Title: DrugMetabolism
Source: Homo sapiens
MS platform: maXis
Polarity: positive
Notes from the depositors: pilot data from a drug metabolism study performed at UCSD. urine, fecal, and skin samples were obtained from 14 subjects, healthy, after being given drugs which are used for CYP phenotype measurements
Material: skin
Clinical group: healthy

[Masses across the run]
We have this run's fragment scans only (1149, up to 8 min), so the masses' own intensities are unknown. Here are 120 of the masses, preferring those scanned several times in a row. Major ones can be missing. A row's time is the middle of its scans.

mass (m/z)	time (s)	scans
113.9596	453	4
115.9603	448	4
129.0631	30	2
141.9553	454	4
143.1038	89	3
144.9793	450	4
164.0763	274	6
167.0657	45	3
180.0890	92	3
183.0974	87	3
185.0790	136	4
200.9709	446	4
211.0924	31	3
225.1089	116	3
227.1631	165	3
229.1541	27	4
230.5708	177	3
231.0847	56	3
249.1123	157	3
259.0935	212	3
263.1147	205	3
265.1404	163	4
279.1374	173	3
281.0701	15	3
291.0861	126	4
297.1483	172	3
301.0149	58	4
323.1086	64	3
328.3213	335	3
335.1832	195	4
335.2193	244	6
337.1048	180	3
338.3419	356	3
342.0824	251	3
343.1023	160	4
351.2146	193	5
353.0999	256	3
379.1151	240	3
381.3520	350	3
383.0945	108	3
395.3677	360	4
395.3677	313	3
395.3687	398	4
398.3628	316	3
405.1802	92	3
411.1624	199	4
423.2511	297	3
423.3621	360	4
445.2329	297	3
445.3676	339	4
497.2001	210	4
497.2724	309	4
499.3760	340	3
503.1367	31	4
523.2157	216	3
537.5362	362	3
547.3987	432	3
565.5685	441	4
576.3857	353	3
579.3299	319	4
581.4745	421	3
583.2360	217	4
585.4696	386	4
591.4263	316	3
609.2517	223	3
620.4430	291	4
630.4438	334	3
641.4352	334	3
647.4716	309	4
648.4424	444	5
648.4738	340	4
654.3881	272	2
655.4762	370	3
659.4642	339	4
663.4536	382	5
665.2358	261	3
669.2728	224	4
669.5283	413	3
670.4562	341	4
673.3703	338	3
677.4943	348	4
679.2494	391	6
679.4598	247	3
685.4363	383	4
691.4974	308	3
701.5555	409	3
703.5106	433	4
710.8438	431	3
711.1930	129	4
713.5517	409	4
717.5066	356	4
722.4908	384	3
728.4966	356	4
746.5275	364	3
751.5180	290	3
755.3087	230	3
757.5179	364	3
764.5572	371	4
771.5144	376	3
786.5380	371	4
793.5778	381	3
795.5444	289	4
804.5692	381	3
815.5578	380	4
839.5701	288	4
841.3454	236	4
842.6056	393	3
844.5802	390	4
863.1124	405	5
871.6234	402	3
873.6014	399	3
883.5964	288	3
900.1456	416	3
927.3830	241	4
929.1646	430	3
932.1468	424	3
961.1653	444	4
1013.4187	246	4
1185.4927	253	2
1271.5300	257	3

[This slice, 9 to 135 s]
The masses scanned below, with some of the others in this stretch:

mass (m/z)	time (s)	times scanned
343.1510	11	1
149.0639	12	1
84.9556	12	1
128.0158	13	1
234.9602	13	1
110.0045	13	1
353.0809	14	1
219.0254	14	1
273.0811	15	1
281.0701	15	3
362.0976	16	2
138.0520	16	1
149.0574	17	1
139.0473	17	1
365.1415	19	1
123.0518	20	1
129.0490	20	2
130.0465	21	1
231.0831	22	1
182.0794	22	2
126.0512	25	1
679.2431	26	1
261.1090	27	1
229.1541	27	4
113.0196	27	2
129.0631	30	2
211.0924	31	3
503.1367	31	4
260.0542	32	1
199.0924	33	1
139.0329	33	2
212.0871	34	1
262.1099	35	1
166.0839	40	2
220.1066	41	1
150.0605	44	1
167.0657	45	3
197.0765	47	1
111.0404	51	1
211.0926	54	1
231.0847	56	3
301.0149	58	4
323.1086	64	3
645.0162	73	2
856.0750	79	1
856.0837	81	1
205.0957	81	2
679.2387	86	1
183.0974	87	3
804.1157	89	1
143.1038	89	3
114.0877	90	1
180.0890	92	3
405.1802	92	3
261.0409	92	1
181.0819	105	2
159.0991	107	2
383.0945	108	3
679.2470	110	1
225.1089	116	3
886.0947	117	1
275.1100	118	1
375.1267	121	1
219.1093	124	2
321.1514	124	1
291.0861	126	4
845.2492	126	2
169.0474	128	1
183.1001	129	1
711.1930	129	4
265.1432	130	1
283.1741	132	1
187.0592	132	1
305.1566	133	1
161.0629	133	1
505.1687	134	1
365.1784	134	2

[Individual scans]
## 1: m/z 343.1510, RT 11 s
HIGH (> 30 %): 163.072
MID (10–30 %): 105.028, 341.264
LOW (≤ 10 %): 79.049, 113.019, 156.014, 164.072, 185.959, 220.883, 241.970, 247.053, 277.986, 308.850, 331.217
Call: The ion is C20H23O5+. A better scan would help confirm this. Much of the strong signal is not assigned to this ion.

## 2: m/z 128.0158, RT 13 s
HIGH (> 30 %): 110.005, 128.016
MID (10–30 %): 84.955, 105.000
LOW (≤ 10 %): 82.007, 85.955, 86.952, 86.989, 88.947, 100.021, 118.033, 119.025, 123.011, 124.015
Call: [M+H]+ of C5H5NOS; best candidate, uncertain: Pyrithione, On1ccccc1=S.

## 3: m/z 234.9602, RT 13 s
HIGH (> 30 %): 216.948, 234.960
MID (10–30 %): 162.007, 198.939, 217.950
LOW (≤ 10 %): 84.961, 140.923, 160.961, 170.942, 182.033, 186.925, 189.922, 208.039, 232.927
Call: Tentative composition C7H8BrO4+.

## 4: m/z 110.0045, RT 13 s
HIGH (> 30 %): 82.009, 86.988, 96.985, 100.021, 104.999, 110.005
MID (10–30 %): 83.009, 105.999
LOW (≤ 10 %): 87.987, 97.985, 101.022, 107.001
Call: Appears at about the same time as scan 2, and together they fit one molecule, C5H5NOS, as [M+H]+ there and [M+H-H2O]+ here. That would make the ion C5H4NS+.

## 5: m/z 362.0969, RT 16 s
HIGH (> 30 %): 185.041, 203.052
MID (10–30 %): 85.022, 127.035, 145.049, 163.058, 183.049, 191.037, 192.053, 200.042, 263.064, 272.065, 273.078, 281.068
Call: Losses from the precursor: C6H10O5 to 200.042. Tentative formulas, best first: C16H16N3O7+, score 0.22. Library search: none.

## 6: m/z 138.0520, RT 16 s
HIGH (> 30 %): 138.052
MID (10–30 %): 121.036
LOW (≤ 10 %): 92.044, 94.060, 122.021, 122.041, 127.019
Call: Tentative composition C5H9NNaO2+. Possibly formed in the source.

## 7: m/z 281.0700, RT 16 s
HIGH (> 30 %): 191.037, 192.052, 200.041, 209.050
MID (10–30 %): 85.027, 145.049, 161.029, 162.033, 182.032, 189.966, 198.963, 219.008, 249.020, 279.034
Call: Tentative formulas, best first: C11H13N4O3S+, score 0.46. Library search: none.

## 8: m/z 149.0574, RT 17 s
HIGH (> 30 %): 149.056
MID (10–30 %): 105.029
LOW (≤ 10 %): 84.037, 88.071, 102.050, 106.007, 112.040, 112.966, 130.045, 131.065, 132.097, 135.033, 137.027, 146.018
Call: Tentative composition C7H10NaO2+. A better scan would help confirm this.

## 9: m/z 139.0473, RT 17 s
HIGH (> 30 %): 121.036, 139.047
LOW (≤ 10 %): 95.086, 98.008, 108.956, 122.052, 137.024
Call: The ion is C4H8N2NaO2+. A better scan would help confirm this. Confidence 0.97.
Peak assignments:
- 121.036 = C4H6N2NaO+ loss of H2O
- 139.047 = precursor

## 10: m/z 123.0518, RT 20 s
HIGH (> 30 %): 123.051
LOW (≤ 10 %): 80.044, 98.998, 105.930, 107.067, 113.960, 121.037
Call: Tentative composition CH7N4O3+. A better scan would help confirm this.

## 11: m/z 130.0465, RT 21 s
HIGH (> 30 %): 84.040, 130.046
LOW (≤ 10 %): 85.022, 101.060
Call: The ion is C3H9NNaO3+. A better scan would help confirm this.

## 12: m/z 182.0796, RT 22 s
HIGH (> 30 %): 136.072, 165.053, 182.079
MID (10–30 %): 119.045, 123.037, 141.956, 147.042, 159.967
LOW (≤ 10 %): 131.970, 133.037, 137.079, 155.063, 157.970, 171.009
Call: The ion is C9H12NO3+. A better scan would help confirm this.

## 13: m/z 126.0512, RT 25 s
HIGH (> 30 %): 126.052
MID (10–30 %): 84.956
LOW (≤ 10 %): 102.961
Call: Tentative composition C4H9NNaO2+. Another ion of the same compound would help confirm this.

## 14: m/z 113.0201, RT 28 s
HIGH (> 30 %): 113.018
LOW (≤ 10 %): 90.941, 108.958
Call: Likely inorganic or metal-containing ion. Confidence 0.80.

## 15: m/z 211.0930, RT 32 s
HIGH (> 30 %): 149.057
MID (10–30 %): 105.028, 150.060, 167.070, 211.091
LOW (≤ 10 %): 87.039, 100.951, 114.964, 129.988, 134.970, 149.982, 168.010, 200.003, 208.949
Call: Tentative composition C9H16NaO4+. A better scan would help confirm this. Confidence 0.80.
Peak assignments:
- 149.057 = C7H10NaO2+ loss of C2H6O2

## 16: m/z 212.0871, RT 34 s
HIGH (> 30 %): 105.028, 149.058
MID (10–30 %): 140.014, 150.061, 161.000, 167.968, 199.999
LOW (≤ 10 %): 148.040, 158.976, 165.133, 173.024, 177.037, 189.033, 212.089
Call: The ion is C8H15NNaO4+. Another ion of the same compound would help confirm this.

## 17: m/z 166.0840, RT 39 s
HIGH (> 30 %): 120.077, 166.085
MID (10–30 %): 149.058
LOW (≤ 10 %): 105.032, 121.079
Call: Losses from the precursor: NH3 to 149.058. Tentative formulas, best first: C7H13NNaO2+, score 0.11. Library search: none.

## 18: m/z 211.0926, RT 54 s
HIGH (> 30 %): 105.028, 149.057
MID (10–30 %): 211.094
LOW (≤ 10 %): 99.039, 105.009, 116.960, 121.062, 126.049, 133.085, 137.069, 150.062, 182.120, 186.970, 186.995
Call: Tentative composition C9H16NaO4+. A better scan would help confirm this. Confidence 0.74.
Peak assignments:
- 121.062 = C6H10NaO+ loss of C3H6O3
- 133.085 = C6H13O3+ loss of C3H3NaO
- 211.094 = precursor

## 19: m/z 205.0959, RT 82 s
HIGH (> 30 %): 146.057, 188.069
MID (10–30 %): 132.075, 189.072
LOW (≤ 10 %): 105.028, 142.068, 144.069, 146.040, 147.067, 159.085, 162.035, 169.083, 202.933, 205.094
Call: [M+H]+ of C11H12N2O2; best candidate, uncertain: Tryptophan, NC(Cc1c[nH]c2ccccc12)C(=O)O. Confidence 0.68. Class: Indoles and derivatives. A better scan would help confirm this.
Peak assignments:
- 188.069 = C11H10NO2+ loss of NH3
- 205.094 = precursor
Candidates for C11H12N2O2 [M+H]+, with the chance of each:
- Tryptophan, NC(Cc1c[nH]c2ccccc12)C(=O)O, p=0.68
- 2-(1H-indol-3-ylmethylamino)acetic acid, O=C(O)CNCc1c[nH]c2ccccc12, p=0.04
- none of these, p=0.28

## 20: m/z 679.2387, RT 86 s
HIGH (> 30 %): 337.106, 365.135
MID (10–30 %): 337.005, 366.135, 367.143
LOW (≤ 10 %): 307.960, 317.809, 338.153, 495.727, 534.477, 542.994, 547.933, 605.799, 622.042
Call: Tentative composition C35H35N8O5S+. A better scan would help confirm this. Confidence 0.70.
Candidates for C35H34N8O5S [M+H]+, with the chance of each:
- [C-]#[N+]C(=Cc1cc2c(s1)-c1ccc(N(C)CCOC(=O)NCc3ccc(COc4nc(N)nc5nc[nH]c45)cc3)cc1C2(C)C)C(=O)OC, p=0.10
- COC(=O)C(C#N)=Cc1cc2c(s1)-c1ccc(N(C)CCOC(=O)NCc3ccc(COc4nc(N)nc5nc[nH]c45)cc3)cc1C2(C)C, p=0.04
- none of these, p=0.86

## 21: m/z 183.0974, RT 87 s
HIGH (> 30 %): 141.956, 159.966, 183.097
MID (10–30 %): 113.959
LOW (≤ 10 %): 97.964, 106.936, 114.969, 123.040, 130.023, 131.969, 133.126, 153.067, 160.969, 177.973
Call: Likely inorganic or metal-containing ion. Confidence 0.80.

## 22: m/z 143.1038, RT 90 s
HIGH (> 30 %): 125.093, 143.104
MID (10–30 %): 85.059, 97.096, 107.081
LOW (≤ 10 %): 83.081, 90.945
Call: Tentative composition C6H16NaO2+. Another ion of the same compound would help confirm this. Confidence 0.84.
Peak assignments:
- 125.093 = C6H14NaO+ loss of H2O
- 143.104 = precursor

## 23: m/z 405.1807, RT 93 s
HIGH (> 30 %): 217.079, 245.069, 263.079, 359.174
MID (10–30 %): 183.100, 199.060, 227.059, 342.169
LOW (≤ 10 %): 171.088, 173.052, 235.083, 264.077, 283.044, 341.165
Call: Tentative composition C24H25N2O4+. A better scan would help confirm this. Confidence 0.73.
Peak assignments:
- 183.100 = C10H15O3+
- 245.069 = C16H9N2O+
- 263.079 = C16H11N2O2+
- 341.165 = C23H21N2O+ loss of CH2O2 + H2O
- 359.174 = C23H23N2O2+ loss of CH2O2

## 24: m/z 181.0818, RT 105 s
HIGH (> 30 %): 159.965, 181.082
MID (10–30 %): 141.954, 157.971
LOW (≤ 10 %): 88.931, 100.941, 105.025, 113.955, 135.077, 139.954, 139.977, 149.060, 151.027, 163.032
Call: Likely inorganic or metal-containing ion. A better scan would help confirm this. Confidence 0.67.

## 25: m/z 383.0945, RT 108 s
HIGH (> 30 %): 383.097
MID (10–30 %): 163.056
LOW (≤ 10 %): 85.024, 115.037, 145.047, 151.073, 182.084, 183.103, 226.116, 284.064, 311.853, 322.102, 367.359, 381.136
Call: Tentative composition C15H20NaO10+. A better scan would help confirm this.

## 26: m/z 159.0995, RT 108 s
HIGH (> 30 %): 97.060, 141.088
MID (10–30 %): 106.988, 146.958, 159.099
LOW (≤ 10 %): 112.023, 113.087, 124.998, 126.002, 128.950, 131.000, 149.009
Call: Tentative composition C6H16NaO3+. Another ion of the same compound would help confirm this. Confidence 0.54.
Peak assignments:
- 141.088 = C6H14NaO2+ loss of H2O
- 159.099 = precursor

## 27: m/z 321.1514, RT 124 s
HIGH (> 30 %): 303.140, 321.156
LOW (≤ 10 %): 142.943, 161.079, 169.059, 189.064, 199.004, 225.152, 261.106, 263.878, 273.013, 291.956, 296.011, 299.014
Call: Losses from the precursor: H2O to 303.140. No confident formula. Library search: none.

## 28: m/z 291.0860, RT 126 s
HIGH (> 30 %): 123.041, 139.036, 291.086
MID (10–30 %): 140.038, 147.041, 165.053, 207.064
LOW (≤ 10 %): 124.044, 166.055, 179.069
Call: The ion is C15H15O6+. A better scan would help confirm this. Much of the strong signal is not assigned to this ion.

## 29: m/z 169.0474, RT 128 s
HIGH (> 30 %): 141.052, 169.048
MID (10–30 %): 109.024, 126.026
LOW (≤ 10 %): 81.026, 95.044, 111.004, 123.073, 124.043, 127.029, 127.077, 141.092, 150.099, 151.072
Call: Tentative composition C6H10NaO4+. A better scan would help confirm this. Confidence 0.69.
Peak assignments:
- 109.024 = C4H6NaO2+ loss of C2H4O2
- 111.004 = C3H4NaO3+ loss of C3H6O
- 141.052 = C5H10NaO3+ loss of CO
- 169.048 = precursor

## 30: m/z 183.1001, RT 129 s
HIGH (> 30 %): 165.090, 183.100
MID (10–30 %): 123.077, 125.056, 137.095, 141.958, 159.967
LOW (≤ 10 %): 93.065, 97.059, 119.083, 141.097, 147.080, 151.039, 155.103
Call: Tentative composition C10H15O3+.

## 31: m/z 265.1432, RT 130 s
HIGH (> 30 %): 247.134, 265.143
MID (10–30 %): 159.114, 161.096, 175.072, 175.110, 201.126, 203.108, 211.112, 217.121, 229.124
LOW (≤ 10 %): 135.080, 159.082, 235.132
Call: Ion C15H21O4+, likely [M+H]+ of C15H20O4; structure open. Confidence 0.84.
Peak assignments:
- 135.080 = C9H11O+
- 159.114 = C12H15+
- 161.096 = C11H13O+
- 175.110 = C12H15O+ loss of C3H6O3
- 201.126 = C14H17O+ loss of CH2O2 + H2O
- 211.112 = C15H15O+ loss of 3 H2O
- 217.121 = C14H17O2+ loss of CH4O2
- 235.132 = C14H19O3+ loss of CH2O
- 265.143 = precursor

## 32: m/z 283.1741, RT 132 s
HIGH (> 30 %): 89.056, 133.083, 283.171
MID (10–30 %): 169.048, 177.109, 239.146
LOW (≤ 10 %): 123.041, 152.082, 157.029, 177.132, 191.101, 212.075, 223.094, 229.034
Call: Tentative composition C12H27O7+. Much of the strong signal is not assigned to this ion.

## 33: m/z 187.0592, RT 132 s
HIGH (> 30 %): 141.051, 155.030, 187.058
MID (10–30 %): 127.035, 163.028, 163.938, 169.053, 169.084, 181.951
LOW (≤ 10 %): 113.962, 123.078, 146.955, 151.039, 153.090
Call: The ion is C8H11O5+. A better scan would help confirm this. Much of the strong signal is not assigned to this ion.

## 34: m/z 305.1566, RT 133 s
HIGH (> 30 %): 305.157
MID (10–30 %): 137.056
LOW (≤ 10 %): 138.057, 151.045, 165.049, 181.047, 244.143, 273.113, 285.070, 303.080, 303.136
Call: [M+Na]+ of C12H26O7; best candidate, uncertain: Hexaethylene glycol, OCCOCCOCCOCCOCCOCCO. Another ion of the same compound would help confirm this. Confidence 0.54.

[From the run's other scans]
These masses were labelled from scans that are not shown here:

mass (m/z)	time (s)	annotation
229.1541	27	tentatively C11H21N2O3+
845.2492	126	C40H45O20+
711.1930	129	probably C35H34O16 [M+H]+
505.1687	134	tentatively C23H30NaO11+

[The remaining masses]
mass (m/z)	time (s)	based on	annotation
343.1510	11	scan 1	probably C20H23O5+ (the spectrum may be mixed)
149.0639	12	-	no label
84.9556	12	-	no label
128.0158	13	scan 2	tentatively Pyrithione, C5H5NOS [M+H]+
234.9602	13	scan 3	tentatively C7H8BrO4+
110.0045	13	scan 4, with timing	probably [M+H-H2O]+ of the molecule that gives 128.0158 (tentatively Pyrithione)
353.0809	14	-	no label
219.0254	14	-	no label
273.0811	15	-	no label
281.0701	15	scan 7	no label
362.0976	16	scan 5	no label
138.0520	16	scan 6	tentatively C5H9NNaO2+
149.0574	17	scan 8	tentatively C7H10NaO2+
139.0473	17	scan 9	probably C4H8N2NaO2+
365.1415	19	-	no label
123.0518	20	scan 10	tentatively CH7N4O3+
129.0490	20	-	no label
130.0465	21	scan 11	probably C3H9NNaO3+
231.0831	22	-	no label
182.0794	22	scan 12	probably C9H12NO3+
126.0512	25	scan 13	tentatively C4H9NNaO2+
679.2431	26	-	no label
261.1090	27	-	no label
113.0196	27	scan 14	probably an inorganic or metal-containing ion
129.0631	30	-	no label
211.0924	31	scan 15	tentatively C9H16NaO4+
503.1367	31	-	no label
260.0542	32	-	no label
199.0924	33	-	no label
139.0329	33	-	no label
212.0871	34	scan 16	probably C8H15NNaO4+
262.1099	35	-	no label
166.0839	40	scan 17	no label
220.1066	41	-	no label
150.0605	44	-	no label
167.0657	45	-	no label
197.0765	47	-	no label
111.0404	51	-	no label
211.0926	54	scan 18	tentatively C9H16NaO4+
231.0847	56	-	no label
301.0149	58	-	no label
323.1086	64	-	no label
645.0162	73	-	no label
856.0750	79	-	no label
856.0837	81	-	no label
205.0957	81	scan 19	tentatively Tryptophan, C11H12N2O2 [M+H]+
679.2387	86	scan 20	tentatively C35H35N8O5S+
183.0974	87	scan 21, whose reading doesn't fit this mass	no label
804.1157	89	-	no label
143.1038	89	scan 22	tentatively C6H16NaO2+
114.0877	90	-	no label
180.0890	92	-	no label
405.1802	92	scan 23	tentatively C24H25N2O4+
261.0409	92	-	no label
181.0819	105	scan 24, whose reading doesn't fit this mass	no label
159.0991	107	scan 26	tentatively C6H16NaO3+
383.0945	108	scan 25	tentatively C15H20NaO10+
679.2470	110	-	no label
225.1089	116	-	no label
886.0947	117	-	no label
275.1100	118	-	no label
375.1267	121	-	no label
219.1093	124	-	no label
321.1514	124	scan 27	no label
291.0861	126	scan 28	probably C15H15O6+ (the spectrum may be mixed)
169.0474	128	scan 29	tentatively C6H10NaO4+
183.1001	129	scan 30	tentatively C10H15O3+
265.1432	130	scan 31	probably C15H20O4 [M+H]+
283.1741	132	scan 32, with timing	probably [M+H]+ of the molecule that gives 305.1566 (tentatively Hexaethylene glycol), usually a lab contaminant
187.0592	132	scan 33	probably C8H11O5+ (the spectrum may be mixed)
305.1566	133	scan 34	tentatively Hexaethylene glycol, C12H26O7 [M+Na]+, usually a lab contaminant
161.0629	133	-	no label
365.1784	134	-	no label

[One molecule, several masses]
- At 13 s, 2 masses probably come from one molecule, tentatively Pyrithione (C5H5NOS): 128.0158 [M+H]+ and 110.0045 [M+H-H2O]+.
- At 133 s, 2 masses probably come from one molecule, tentatively Hexaethylene glycol (C12H26O7), usually a lab contaminant: 305.1566 [M+Na]+ and 283.1741 [M+H]+.